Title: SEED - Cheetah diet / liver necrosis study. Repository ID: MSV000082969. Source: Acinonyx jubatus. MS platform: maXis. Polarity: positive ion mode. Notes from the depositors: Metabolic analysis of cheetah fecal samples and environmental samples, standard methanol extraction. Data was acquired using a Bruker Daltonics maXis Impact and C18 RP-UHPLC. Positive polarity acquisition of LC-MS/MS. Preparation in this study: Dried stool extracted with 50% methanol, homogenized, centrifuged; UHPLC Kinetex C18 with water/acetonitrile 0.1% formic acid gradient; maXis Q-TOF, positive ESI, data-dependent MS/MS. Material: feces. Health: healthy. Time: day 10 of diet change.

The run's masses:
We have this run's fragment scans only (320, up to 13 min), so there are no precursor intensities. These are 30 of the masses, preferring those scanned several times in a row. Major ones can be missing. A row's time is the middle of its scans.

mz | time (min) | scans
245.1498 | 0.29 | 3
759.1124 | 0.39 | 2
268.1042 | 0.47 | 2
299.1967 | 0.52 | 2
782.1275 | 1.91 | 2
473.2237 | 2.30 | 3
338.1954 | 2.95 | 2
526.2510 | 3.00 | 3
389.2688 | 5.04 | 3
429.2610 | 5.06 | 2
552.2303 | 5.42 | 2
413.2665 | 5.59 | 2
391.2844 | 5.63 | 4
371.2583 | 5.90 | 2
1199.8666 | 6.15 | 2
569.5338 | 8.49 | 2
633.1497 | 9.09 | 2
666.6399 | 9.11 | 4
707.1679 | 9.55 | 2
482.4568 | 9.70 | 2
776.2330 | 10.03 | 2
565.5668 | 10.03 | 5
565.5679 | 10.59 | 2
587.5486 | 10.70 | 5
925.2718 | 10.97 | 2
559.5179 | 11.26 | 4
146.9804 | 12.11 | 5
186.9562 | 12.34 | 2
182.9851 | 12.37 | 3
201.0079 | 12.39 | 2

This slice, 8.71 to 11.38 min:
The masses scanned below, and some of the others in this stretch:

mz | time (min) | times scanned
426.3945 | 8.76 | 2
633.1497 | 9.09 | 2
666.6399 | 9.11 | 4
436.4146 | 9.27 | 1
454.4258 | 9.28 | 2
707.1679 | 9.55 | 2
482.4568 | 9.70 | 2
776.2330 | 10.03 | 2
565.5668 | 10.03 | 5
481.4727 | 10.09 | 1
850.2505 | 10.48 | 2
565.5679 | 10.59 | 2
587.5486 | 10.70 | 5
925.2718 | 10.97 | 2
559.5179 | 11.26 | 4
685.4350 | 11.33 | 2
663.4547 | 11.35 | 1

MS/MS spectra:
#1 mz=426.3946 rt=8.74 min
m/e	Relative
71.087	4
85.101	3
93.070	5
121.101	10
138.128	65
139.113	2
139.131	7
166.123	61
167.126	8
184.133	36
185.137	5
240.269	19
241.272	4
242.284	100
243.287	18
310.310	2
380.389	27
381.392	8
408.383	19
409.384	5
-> Assigned product ions: 380.389 C25H50NO+, 242.284 C16H36N+, 240.269 C16H34N+, 184.133 C10H18NO2+, 166.123 C10H16NO+, 138.128 C9H16N+. Ion C26H52NO3+, likely [M+H]+ of C26H51NO3; structure open. (p = 0.99).
Possible structures for C26H51NO3 [M+H]+ (probability):
0.18 CCCCCCCCCCCCCCCCNC(=O)CCCCCCCCC(=O)O (in silico)
0.82 something else

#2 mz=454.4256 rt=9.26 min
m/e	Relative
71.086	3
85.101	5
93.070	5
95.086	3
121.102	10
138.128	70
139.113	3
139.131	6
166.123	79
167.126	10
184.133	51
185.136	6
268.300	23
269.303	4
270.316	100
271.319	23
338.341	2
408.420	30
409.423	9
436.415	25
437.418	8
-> Losses from the precursor: H2O to 436.415, CH2O2 to 408.420. Fragments: 436.415 C28H54NO2+, 408.420 C27H54NO+, 270.316 C18H40N+, 184.133 C10H18NO2+, 166.123 C10H16NO+, 138.128 C9H16N+. Tentatively 10-(octadecylamino)-10-oxodecanoic acid, CCCCCCCCCCCCCCCCCCNC(=O)CCCCCCCCC(=O)O or a related isomer (C28H55NO3, [M+H]+). (p = 0.69) Class: Fatty Acyls.

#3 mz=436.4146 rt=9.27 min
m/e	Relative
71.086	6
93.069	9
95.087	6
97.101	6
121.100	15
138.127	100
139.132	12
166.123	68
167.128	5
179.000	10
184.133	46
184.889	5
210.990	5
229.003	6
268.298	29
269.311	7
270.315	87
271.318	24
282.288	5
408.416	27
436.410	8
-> Comes out with scan 2, and the two masses fit one molecule, C28H55NO3, as [M+H]+ there and [M+H-H2O]+ here. So this ion is probably C28H54NO2+.

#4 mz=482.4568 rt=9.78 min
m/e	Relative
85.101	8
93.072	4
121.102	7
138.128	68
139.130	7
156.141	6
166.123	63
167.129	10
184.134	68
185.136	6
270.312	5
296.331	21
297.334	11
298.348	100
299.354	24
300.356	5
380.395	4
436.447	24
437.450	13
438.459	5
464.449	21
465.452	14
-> Ion C30H60NO3+, likely [M+H]+ of C30H59NO3; structure open. (p = 0.93). Class: Fatty Acyls.
Possible structures for C30H59NO3 [M+H]+ (probability):
0.18 CCCCCCCCCCCCCCCCCCCCNC(=O)CCCCCCCCC(=O)O (in silico)
0.82 something else

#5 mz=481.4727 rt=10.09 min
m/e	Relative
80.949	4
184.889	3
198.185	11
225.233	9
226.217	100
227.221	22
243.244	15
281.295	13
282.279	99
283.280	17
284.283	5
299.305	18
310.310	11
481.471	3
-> Ion C30H61N2O2+, likely [M+H]+ of C30H60N2O2; structure open. (p = 0.97).
Possible structures for C30H60N2O2 [M+H]+ (probability):
0.18 CCCCCCCCCCCCCCCC(=O)NCCNC(=O)CCCCCCCCCCC (in silico)
0.82 something else

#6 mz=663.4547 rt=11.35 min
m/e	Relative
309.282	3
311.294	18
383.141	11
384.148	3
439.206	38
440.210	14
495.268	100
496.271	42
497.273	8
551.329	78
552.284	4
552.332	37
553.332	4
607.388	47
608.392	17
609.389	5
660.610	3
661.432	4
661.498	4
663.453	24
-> Fragment formulas: 551.329 C34H48O4P+, 495.268 C30H40O4P+, 383.141 C22H24O4P+. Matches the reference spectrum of Tris(2,4-di-tert-butylphenyl)phosphate. Formula C42H63O4P, ion [M+H]+, structure CC(C)(C)c1ccc(OP(=O)(Oc2ccc(C(C)(C)C)cc2C(C)(C)C)Oc2ccc(C(C)(C)C)cc2C(C)(C)C)c(C(C)(C)C)c1. Compound class: Organic acids and derivatives / Organic phosphoric acids and derivatives.

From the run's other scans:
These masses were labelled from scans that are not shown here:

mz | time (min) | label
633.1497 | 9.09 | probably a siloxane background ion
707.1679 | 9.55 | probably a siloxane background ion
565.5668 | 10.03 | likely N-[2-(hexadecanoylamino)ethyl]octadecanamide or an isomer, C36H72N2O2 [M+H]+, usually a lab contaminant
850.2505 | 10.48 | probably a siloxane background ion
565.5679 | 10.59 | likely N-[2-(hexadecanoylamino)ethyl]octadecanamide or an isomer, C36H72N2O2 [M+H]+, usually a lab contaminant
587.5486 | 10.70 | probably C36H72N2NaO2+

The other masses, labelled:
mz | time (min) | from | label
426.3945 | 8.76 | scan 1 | probably C26H51NO3 [M+H]+
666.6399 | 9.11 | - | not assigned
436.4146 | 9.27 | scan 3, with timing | probably [M+H-H2O]+ of the molecule that gives 454.4258 (tentatively 10-(octadecylamino)-10-oxodecanoic acid or an isomer), usually a lab contaminant
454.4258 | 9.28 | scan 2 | tentatively 10-(octadecylamino)-10-oxodecanoic acid or an isomer, C28H55NO3 [M+H]+, usually a lab contaminant
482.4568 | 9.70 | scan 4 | probably C30H59NO3 [M+H]+
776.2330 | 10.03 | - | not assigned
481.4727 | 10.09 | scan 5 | probably C30H60N2O2 [M+H]+
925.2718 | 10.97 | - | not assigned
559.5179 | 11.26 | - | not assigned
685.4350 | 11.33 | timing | probably [M+Na]+ of the molecule that gives 663.4547 (putatively Tris(2,4-di-tert-butylphenyl)phosphate), usually a lab contaminant
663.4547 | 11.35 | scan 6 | putatively Tris(2,4-di-tert-butylphenyl)phosphate, C42H63O4P [M+H]+, usually a lab contaminant

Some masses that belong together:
- At 9.28 min, 2 masses probably come from one molecule, tentatively 10-(octadecylamino)-10-oxodecanoic acid or an isomer (C28H55NO3), usually a lab contaminant: 454.4258 [M+H]+ and 436.4146 [M+H-H2O]+.
- At 11.35 min, 2 masses probably come from one molecule, putatively Tris(2,4-di-tert-butylphenyl)phosphate (C42H63O4P), usually a lab contaminant: 663.4547 [M+H]+ and 685.4350 [M+Na]+.